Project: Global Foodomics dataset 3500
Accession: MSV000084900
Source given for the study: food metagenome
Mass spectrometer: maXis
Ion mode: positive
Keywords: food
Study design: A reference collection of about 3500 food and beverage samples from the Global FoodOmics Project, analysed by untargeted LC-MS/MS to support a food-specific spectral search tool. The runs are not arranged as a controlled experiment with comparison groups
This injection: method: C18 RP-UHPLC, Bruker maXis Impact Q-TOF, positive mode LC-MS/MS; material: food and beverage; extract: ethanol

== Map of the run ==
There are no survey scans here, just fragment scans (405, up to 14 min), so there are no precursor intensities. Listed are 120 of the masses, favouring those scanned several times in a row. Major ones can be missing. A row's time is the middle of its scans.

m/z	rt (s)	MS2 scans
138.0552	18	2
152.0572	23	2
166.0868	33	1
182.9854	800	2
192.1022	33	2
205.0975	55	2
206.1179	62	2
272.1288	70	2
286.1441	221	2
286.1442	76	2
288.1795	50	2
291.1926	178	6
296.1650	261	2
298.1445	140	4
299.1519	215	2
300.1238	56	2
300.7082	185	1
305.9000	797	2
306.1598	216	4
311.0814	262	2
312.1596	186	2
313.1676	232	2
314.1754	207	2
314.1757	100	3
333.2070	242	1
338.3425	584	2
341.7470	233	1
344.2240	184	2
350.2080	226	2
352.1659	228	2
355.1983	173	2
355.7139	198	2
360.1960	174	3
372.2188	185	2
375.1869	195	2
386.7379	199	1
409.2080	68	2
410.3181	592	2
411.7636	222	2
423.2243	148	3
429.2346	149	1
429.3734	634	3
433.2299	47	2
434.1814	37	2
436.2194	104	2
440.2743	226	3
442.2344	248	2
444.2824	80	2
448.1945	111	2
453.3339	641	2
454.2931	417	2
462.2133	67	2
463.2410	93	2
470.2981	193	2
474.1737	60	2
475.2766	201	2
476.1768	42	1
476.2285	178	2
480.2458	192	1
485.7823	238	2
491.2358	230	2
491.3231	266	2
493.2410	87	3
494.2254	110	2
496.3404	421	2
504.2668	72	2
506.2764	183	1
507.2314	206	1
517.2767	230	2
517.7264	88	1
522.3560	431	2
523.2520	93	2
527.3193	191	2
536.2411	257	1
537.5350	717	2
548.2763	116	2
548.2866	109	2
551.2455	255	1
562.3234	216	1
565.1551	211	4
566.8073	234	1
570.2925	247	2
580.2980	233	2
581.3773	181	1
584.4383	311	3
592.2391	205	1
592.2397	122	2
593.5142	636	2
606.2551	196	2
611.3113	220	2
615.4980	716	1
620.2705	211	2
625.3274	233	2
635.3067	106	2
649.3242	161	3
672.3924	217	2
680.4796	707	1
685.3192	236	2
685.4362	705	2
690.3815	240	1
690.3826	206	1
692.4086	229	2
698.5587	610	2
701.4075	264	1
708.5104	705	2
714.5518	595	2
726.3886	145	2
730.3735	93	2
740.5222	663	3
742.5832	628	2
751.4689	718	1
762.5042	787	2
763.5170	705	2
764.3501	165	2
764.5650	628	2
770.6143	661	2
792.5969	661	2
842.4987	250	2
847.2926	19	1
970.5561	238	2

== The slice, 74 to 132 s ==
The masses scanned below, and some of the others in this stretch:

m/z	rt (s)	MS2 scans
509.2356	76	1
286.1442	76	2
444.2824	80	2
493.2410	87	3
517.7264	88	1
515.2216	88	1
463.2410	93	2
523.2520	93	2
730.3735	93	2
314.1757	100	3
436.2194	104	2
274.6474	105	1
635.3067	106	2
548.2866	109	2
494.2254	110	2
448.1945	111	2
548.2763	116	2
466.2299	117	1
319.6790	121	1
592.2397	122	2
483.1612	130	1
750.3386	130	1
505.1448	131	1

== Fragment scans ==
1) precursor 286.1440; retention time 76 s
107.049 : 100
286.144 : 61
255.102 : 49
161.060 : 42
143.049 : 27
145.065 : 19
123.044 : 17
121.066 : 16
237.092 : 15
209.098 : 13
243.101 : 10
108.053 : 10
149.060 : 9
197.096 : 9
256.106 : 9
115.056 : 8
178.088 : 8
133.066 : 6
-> Level 3: related to the [M+H]+ ion of Higenamine, Oc1ccc(CC2NCCc3cc(O)c(O)cc32)cc1, with +CH2 (+14.0157 Da). Likely C17H19NO3, observed as [M+H]+. Reads as one more CH2 (methylated form or homolog). The link is tentative.
Assigned peaks:
  286.144 C17H20NO3+ precursor
  255.102 C16H15O3+ loss of CH5N
  237.092 C16H13O2+
  209.098 C15H13O+ loss of C2H7NO2
  161.060 C10H9O2+
  149.060 C9H9O2+
  145.065 C10H9O+
  143.049 C10H7O+
  133.066 C9H9O+
  123.044 C7H7O2+
  121.066 C8H9O+
  115.056 C9H7+
  107.049 C7H7O+

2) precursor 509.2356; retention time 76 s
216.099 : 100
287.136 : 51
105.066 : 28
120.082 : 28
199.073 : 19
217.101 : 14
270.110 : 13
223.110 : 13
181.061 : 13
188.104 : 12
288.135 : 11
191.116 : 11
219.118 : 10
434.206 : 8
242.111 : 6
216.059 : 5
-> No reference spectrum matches. No confident formula. By mass alone: 120.082 C8H10N+, 105.066 C3H9N2O2+. Possible markers: 120.082 (phenylalanine immonium).

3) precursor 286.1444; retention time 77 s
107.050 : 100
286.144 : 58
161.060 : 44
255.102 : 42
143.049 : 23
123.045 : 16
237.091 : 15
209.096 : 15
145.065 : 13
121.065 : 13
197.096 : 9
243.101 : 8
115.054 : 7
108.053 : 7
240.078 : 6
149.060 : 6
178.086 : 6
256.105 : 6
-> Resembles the [M+H]+ spectrum of Higenamine (Oc1ccc(CC2NCCc3cc(O)c(O)cc32)cc1, m/z 272.1281); the precursor differs by +CH2. Formula C17H19NO3, [M+H]+. Most simply one more CH2 (methylated form or homolog), position undetermined. Treat the relationship as a lead only.
Assigned peaks:
  286.144 C17H20NO3+ precursor
  255.102 C16H15O3+ loss of CH5N
  237.091 C16H13O2+
  209.096 C15H13O+ loss of C2H7NO2
  161.060 C10H9O2+
  149.060 C9H9O2+
  145.065 C10H9O+
  143.049 C10H7O+
  123.045 C7H7O2+
  121.065 C8H9O+
  115.054 C9H7+
  107.050 C7H7O+

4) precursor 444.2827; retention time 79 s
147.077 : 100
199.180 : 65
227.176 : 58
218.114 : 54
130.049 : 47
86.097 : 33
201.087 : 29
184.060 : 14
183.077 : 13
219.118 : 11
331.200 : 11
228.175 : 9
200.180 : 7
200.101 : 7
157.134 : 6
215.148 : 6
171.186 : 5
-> Ion C20H38N5O6+, likely [M+H]+ of C20H37N5O6; structure open. Confidence 0.99.
Assigned peaks:
  331.200 C14H27N4O5+
  228.175 C16H22N+
  227.176 C12H23N2O2+
  218.114 C8H16N3O4+
  201.087 C8H13N2O4+
  184.060 C8H10NO4+
  183.077 C8H11N2O3+
  171.186 C10H23N2+
  157.134 C8H17N2O+
  147.077 C5H11N2O3+
  86.097 C5H12N+

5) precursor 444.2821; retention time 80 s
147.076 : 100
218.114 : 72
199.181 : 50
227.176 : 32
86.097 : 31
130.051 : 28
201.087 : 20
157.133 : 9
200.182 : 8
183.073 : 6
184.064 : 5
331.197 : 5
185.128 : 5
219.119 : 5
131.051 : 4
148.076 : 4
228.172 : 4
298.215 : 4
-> Ion C20H38N5O6+, likely [M+H]+ of C20H37N5O6; structure open. Confidence 0.99.
Assigned peaks:
  228.172 C11H22N3O2+
  227.176 C12H23N2O2+
  218.114 C8H16N3O4+
  201.087 C8H13N2O4+
  199.181 C11H23N2O+
  157.133 C8H17N2O+
  148.076 C9H10NO+
  147.076 C5H11N2O3+
  130.051 C5H8NO3+
  86.097 C5H12N+

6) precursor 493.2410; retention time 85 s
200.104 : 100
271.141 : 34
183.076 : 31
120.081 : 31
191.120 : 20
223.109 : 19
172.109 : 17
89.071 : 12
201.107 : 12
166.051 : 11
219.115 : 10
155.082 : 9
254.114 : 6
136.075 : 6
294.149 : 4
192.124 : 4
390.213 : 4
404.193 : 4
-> Ion C22H33N6O7+, likely [M+H]+ of C22H32N6O7; structure open. Confidence 0.99.
Candidates for C22H32N6O7 [M+H]+, with the chance of each:
  19% CC(N)C(=O)NC(CCC(N)=O)C(=O)NC(C)C(=O)NC(Cc1ccccc1)C(=O)NCC(=O)O (in silico)
  81% not listed
Assigned peaks:
  271.141 C11H19N4O4+
  254.114 C11H16N3O4+
  223.109 C11H15N2O3+
  200.104 C8H14N3O3+
  191.120 C11H15N2O+
  183.076 C8H11N2O3+
  172.109 C7H14N3O2+
  166.051 C8H8NO3+
  155.082 C7H11N2O2+
  136.075 C8H10NO+
  120.081 C8H10N+
  89.071 C3H9N2O+

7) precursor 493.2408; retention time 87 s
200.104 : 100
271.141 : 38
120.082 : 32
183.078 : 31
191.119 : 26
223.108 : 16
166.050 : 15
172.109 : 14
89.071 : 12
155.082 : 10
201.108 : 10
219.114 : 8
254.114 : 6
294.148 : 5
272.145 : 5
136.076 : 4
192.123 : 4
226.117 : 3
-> Ion C22H33N6O7+, likely [M+H]+ of C22H32N6O7; structure open. Confidence 0.99.
Candidates for C22H32N6O7 [M+H]+, with the chance of each:
  19% CC(N)C(=O)NC(CCC(N)=O)C(=O)NC(C)C(=O)NC(Cc1ccccc1)C(=O)NCC(=O)O (in silico)
  81% not listed
Assigned peaks:
  271.141 C11H19N4O4+
  254.114 C11H16N3O4+
  219.114 C12H15N2O2+
  200.104 C8H14N3O3+
  191.119 C11H15N2O+
  183.078 C8H11N2O3+
  172.109 C7H14N3O2+
  166.050 C8H8NO3+
  155.082 C7H11N2O2+
  136.076 C8H10NO+
  120.082 C8H10N+
  89.071 C3H9N2O+

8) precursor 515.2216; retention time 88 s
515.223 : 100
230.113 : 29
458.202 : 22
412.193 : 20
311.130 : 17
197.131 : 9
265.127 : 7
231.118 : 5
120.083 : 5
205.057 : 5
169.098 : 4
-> Appears at about the same time as scan 6, and the two masses fit one molecule, C22H32N6O7, as [M+H]+ there and [M+Na]+ here. That would make the ion C22H32N6NaO7+.
Assigned peaks:
  515.223 C22H32N6NaO7+ precursor
  458.202 C20H29N5NaO6+ loss of C2H3NO
  412.193 C16H29N4NaO7+•
  265.127 C7H17N6O5+
  169.098 C8H13N2O2+

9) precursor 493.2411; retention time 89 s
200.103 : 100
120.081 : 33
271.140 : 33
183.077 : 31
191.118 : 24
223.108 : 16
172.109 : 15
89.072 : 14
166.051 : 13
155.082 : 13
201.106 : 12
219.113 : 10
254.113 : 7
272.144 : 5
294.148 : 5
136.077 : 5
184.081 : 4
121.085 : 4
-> Ion C22H33N6O7+, likely [M+H]+ of C22H32N6O7; structure open. Confidence 0.99.
Candidates for C22H32N6O7 [M+H]+, with the chance of each:
  19% CC(N)C(=O)NC(CCC(N)=O)C(=O)NC(C)C(=O)NC(Cc1ccccc1)C(=O)NCC(=O)O (in silico)
  81% not listed
Assigned peaks:
  271.140 C11H19N4O4+
  223.108 C11H15N2O3+
  219.113 C12H15N2O2+
  200.103 C8H14N3O3+
  191.118 C11H15N2O+
  183.077 C8H11N2O3+
  172.109 C7H14N3O2+
  166.051 C8H8NO3+
  155.082 C7H11N2O2+
  120.081 C8H10N+
  89.072 C3H9N2O+

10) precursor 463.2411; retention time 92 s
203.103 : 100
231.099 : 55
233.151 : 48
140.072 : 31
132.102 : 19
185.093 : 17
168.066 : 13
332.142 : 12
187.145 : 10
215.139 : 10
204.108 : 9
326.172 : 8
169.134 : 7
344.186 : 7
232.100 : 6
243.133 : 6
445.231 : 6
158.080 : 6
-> Ion C19H35N4O9+, likely [M+H]+ of C19H34N4O9; structure open. Confidence 0.98.
Assigned peaks:
  445.231 C19H33N4O8+ loss of H2O
  326.172 C15H24N3O5+
  233.151 C10H21N2O4+
  231.099 C9H15N2O5+
  203.103 C8H15N2O4+
  187.145 C9H19N2O2+
  185.093 C8H13N2O3+
  169.134 C9H17N2O+
  168.066 C8H10NO3+
  132.102 C6H14NO2+

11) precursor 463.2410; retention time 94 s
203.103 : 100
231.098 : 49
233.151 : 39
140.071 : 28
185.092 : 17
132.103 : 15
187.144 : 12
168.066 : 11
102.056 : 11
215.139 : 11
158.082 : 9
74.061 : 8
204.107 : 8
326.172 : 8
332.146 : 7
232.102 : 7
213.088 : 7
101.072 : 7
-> Ion C19H35N4O9+, likely [M+H]+ of C19H34N4O9; structure open. Confidence 0.98.
Assigned peaks:
  332.146 C13H22N3O7+
  326.172 C15H24N3O5+
  233.151 C10H21N2O4+
  231.098 C9H15N2O5+
  215.139 C10H19N2O3+
  213.088 C9H13N2O4+
  203.103 C8H15N2O4+
  187.144 C9H19N2O2+
  185.092 C8H13N2O3+
  168.066 C8H10NO3+
  158.082 C7H12NO3+
  140.071 C7H10NO2+
  132.103 C6H14NO2+
  102.056 C4H8NO2+
  101.072 C4H9N2O+
  74.061 C3H8NO+

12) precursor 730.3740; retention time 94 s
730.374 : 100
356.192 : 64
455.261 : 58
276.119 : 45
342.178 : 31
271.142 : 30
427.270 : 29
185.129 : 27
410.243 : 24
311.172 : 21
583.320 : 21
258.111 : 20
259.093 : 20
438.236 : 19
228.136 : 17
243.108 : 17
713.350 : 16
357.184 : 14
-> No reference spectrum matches. Candidate ion formulas, none certain: C32H57N3NaO14+ 0.49. Losses from the precursor: NH3 to 713.350.

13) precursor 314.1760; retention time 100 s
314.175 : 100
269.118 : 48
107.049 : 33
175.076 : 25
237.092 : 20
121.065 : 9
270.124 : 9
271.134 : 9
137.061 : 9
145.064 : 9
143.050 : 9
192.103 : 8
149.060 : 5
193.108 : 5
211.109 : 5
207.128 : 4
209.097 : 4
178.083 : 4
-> [M]+ of C19H24NO3; a weak lead is Lotusine, COc1cc2c(cc1O)CC[N+](C)(C)C2Cc1ccc(O)cc1 or something close to it. Confidence 0.58.
Assigned peaks:
  314.175 C19H24NO3+ precursor
  271.134 C17H19O3+ loss of C2H5N
  269.118 C17H17O3+ loss of C2H7N
  237.092 C16H13O2+
  209.097 C15H13O+
  192.103 C11H14NO2+
  175.076 C11H11O2+
  149.060 C9H9O2+
  143.050 C10H7O+
  137.061 C8H9O2+
  121.065 C8H9O+
  107.049 C7H7O+

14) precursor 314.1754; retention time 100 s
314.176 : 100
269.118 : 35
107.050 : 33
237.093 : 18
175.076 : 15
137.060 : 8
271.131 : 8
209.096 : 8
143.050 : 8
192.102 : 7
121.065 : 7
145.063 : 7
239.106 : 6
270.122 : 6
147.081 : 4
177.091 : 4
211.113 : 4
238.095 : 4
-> [M]+ of C19H24NO3; a weak lead is Lotusine, COc1cc2c(cc1O)CC[N+](C)(C)C2Cc1ccc(O)cc1 or something close to it. Confidence 0.58. Class: Isoquinolines and derivatives.
Assigned peaks:
  314.176 C19H24NO3+ precursor
  269.118 C17H17O3+ loss of C2H7N
  211.113 C15H15O+
  209.096 C15H13O+
  192.102 C11H14NO2+
  175.076 C11H11O2+
  147.081 C10H11O+
  143.050 C10H7O+
  137.060 C8H9O2+
  121.065 C8H9O+
  107.050 C7H7O+

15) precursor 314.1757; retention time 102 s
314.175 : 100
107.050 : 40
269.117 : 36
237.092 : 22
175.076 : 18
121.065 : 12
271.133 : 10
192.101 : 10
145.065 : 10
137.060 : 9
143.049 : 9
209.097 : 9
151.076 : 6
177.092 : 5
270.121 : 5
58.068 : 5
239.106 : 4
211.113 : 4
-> [M]+ of C19H24NO3; a weak lead is Lotusine, COc1cc2c(cc1O)CC[N+](C)(C)C2Cc1ccc(O)cc1 or something close to it. Confidence 0.58. Class: Isoquinolines and derivatives.
Assigned peaks:
  314.175 C19H24NO3+ precursor
  271.133 C17H19O3+ loss of C2H5N
  269.117 C17H17O3+ loss of C2H7N
  237.092 C16H13O2+
  211.113 C15H15O+
  209.097 C15H13O+
  177.092 C11H13O2+
  175.076 C11H11O2+
  151.076 C9H11O2+
  145.065 C10H9O+
  143.049 C10H7O+
  137.060 C8H9O2+
  121.065 C8H9O+
  107.050 C7H7O+

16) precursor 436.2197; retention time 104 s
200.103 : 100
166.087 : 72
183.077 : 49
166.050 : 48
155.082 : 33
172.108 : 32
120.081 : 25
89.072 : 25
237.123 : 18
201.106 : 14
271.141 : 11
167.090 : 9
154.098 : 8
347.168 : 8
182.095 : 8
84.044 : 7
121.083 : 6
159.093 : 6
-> Ion C20H30N5O6+, likely [M+H]+ of C20H29N5O6; structure open. Confidence 1.00.
Candidates for C20H29N5O6 [M+H]+, with the chance of each:
  21% CC(N)C(=O)NC(CCC(N)=O)C(=O)NC(C)C(=O)NC(Cc1ccccc1)C(=O)O (in silico)
  79% not listed
Assigned peaks:
  271.141 C11H19N4O4+
  237.123 C10H15N5O2+•
  200.103 C8H14N3O3+
  183.077 C8H11N2O3+
  172.108 C7H14N3O2+
  166.087 C9H12NO2+
  166.050 C8H8NO3+
  159.093 C10H11N2+
  155.082 C7H11N2O2+
  154.098 C7H12N3O+
  120.081 C8H10N+
  89.072 C3H9N2O+

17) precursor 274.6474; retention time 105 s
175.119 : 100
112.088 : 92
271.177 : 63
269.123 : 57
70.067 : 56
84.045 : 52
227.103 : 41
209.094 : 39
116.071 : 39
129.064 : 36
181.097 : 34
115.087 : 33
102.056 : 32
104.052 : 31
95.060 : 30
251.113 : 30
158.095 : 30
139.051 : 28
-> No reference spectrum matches. No confident formula.

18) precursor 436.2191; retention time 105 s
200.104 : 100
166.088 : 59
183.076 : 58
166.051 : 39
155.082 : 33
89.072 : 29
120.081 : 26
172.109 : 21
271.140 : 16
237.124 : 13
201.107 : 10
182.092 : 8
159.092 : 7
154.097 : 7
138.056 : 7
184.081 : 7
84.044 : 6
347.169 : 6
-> Ion C20H30N5O6+, likely [M+H]+ of C20H29N5O6; structure open. Confidence 1.00.
Candidates for C20H29N5O6 [M+H]+, with the chance of each:
  21% CC(N)C(=O)NC(CCC(N)=O)C(=O)NC(C)C(=O)NC(Cc1ccccc1)C(=O)O (in silico)
  79% not listed
Assigned peaks:
  271.140 C11H19N4O4+
  237.124 C12H17N2O3+
  200.104 C8H14N3O3+
  183.076 C6H9N5O2+•
  172.109 C7H14N3O2+
  166.088 C9H12NO2+
  166.051 C8H8NO3+
  159.092 C10H11N2+
  155.082 C7H11N2O2+
  138.056 C7H8NO2+
  120.081 C8H10N+
  89.072 C3H9N2O+

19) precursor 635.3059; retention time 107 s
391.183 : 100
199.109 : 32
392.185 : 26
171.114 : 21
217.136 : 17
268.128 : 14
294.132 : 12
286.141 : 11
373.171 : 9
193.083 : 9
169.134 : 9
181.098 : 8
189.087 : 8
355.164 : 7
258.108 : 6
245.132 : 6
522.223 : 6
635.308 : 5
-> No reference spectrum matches. No confident formula. By mass alone: 171.114 C8H15N2O2+, 169.134 C9H17N2O+.

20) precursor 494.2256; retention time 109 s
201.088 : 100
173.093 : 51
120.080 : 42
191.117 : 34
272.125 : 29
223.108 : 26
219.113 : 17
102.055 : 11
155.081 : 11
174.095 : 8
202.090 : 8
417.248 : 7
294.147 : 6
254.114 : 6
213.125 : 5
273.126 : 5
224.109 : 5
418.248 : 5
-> Ion C22H32N5O8+, likely [M+H]+ of C22H31N5O8; structure open. Confidence 0.98.
Candidates for C22H31N5O8 [M+H]+, with the chance of each:
  8% CC(N)C(=O)NC(CCC(=O)O)C(=O)NC(C)C(=O)NC(Cc1ccccc1)C(=O)NCC(=O)O (in silico)
  5% CC(NC(=O)C(N)CCC(=O)O)C(=O)NC(C)C(=O)NC(Cc1ccccc1)C(=O)NCC(=O)O (in silico)
  87% not listed
Assigned peaks:
  294.147 C14H20N3O4+
  272.125 C11H18N3O5+
  254.114 C11H16N3O4+
  219.113 C12H15N2O2+
  213.125 C10H17N2O3+
  201.088 C8H13N2O4+
  191.117 C9H13N5+•
  173.093 C7H13N2O3+
  155.081 C5H9N5O+•
  120.080 C8H10N+
  102.055 C4H8NO2+

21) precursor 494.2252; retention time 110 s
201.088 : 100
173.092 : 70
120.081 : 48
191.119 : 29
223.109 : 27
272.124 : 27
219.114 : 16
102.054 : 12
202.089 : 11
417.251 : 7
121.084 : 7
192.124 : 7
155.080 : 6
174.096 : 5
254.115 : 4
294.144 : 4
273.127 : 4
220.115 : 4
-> Ion C22H32N5O8+, likely [M+H]+ of C22H31N5O8; structure open. Confidence 0.98.
Candidates for C22H31N5O8 [M+H]+, with the chance of each:
  8% CC(N)C(=O)NC(CCC(=O)O)C(=O)NC(C)C(=O)NC(Cc1ccccc1)C(=O)NCC(=O)O (in silico)
  5% CC(NC(=O)C(N)CCC(=O)O)C(=O)NC(C)C(=O)NC(Cc1ccccc1)C(=O)NCC(=O)O (in silico)
  87% not listed
Assigned peaks:
  254.115 C11H16N3O4+
  223.109 C11H15N2O3+
  219.114 C12H15N2O2+
  201.088 C8H13N2O4+
  191.119 C11H15N2O+
  173.092 C7H13N2O3+
  120.081 C8H10N+

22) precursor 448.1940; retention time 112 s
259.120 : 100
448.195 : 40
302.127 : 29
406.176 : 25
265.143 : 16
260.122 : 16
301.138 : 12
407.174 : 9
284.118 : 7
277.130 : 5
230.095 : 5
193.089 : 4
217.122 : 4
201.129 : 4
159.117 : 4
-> [M+H]+ of C19H25N7O6; best candidate, uncertain: NC1=NC2NCC(CNc3ccc(C(=O)NC(CCC(=O)O)C(=O)O)cc3)NC2C(=O)N1. Confidence 0.57.
Candidates for C19H25N7O6 [M+H]+, with the chance of each:
  57% NC1=NC2NCC(CNc3ccc(C(=O)NC(CCC(=O)O)C(=O)O)cc3)NC2C(=O)N1
  43% not listed
Assigned peaks:
  448.195 C19H26N7O6+ precursor
  302.127 C14H16N5O3+
  301.138 C11H19N5O5+•
  277.130 C13H17N4O3+
  259.120 C13H15N4O2+
  201.129 C14H17O+
  159.117 C12H15+

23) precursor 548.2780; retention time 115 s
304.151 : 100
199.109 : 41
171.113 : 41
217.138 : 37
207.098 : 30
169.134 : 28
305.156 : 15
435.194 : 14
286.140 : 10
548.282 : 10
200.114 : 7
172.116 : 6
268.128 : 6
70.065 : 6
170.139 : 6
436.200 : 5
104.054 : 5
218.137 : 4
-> Ion C23H42N5O8S+, likely [M+H]+ of C23H41N5O8S; structure open. Confidence 0.98. Class: Polypeptides.
Assigned peaks:
  548.282 C23H42N5O8S+ precursor
  304.151 C12H22N3O6+
  217.138 C10H21N2OS+
  207.098 C7H15N2O5+
  199.109 C9H15N2O3+
  171.113 C8H15N2O2+
  169.134 C9H17N2O+
  104.054 C4H10NS+
  70.065 C4H8N+

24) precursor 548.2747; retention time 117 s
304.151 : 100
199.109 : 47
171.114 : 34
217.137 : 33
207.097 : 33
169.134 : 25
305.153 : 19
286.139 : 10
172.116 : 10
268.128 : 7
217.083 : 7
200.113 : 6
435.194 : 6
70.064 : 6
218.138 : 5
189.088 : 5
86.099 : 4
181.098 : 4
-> Ion C23H42N5O8S+, likely [M+H]+ of C23H41N5O8S; structure open. Confidence 0.97.
Assigned peaks:
  435.194 C17H31N4O7S+
  304.151 C12H22N3O6+
  217.137 C10H21N2OS+
  217.083 C8H13N2O5+
  199.109 C9H15N2O3+
  189.088 C7H13N2O4+
  181.098 C9H13N2O2+
  171.114 C8H15N2O2+
  169.134 C9H17N2O+
  70.064 C4H8N+

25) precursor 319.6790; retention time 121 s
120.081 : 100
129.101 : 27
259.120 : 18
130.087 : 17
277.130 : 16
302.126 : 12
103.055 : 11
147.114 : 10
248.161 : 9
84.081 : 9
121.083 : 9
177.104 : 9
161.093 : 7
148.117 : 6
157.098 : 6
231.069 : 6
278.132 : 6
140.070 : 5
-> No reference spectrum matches. No confident formula. By mass alone: 103.055 C8H7+, 84.081 C5H10N+.

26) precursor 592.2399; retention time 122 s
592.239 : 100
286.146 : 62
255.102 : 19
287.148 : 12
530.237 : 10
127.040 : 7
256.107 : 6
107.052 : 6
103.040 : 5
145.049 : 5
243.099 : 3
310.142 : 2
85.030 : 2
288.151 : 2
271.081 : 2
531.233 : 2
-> Ion C29H38NO12+, likely [M+H]+ of C29H37NO12; structure open. Confidence 0.97.
Assigned peaks:
  592.239 C29H38NO12+ precursor
  286.146 C17H20NO3+
  255.102 C16H15O3+
  145.049 C6H9O4+
  127.040 C6H7O3+

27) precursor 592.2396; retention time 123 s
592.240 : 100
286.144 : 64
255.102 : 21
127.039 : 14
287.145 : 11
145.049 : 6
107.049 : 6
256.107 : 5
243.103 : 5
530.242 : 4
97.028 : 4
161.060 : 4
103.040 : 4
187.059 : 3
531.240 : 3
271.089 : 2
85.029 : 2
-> Ion C29H38NO12+, likely [M+H]+ of C29H37NO12; structure open. Confidence 0.96.
Assigned peaks:
  592.240 C29H38NO12+ precursor
  530.242 C28H36NO9+ loss of CH2O3
  286.144 C17H20NO3+
  255.102 C16H15O3+
  243.103 C15H15O3+
  161.060 C10H9O2+
  127.039 C6H7O3+
  107.049 C7H7O+
  103.040 C4H7O3+
  97.028 C5H5O2+

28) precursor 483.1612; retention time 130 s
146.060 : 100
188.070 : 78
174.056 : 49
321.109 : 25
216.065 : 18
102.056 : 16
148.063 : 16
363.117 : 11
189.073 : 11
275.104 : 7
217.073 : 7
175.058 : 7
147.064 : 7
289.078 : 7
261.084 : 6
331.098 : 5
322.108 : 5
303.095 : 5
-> Ion C21H27N2O11+, likely [M+H]+ of C21H26N2O11; structure open. Confidence 0.98.
Assigned peaks:
  363.117 C14H21NO10+•
  331.098 C9H19N2O11+
  322.108 C19H16NO4+
  321.109 C15H17N2O6+
  289.078 C8H17O11+
  275.104 C14H15N2O4+
  174.056 C10H8NO2+
  146.060 C9H8NO+
  102.056 C4H8NO2+

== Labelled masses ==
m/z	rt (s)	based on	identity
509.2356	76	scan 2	unassigned
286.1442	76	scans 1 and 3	probably C17H19NO3 [M+H]+
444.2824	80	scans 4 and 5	probably C20H37N5O6 [M+H]+
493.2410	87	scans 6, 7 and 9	probably C22H32N6O7 [M+H]+
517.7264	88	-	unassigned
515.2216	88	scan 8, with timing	probably [M+Na]+ of the molecule that gives 493.2410 (C22H32N6O7)
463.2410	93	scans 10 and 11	probably C19H34N4O9 [M+H]+
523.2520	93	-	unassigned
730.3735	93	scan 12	unassigned
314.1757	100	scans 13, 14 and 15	tentatively Lotusine or an isomer, C19H24NO3 [M]+
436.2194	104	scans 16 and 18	probably C20H29N5O6 [M+H]+
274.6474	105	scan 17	unassigned
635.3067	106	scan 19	unassigned
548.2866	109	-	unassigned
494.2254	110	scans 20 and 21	probably C22H31N5O8 [M+H]+
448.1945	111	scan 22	tentatively NC1=NC2NCC(CNc3ccc(C(=O)NC(CCC(=O)O)C(=O)O)cc3)NC2C(=O)N1, C19H25N7O6 [M+H]+
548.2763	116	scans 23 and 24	probably C23H41N5O8S [M+H]+
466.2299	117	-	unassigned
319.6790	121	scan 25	unassigned
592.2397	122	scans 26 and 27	probably C29H37NO12 [M+H]+
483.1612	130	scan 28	probably C21H26N2O11 [M+H]+
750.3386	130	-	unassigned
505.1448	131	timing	probably [M+Na]+ of the molecule that gives 483.1612 (C21H26N2O11)

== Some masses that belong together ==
- At 87 s, 2 masses probably come from one molecule, C22H32N6O7: 493.2410 [M+H]+ and 515.2216 [M+Na]+.
- At 130 s, 2 masses probably come from one molecule, C21H26N2O11: 483.1612 [M+H]+ and 505.1448 [M+Na]+.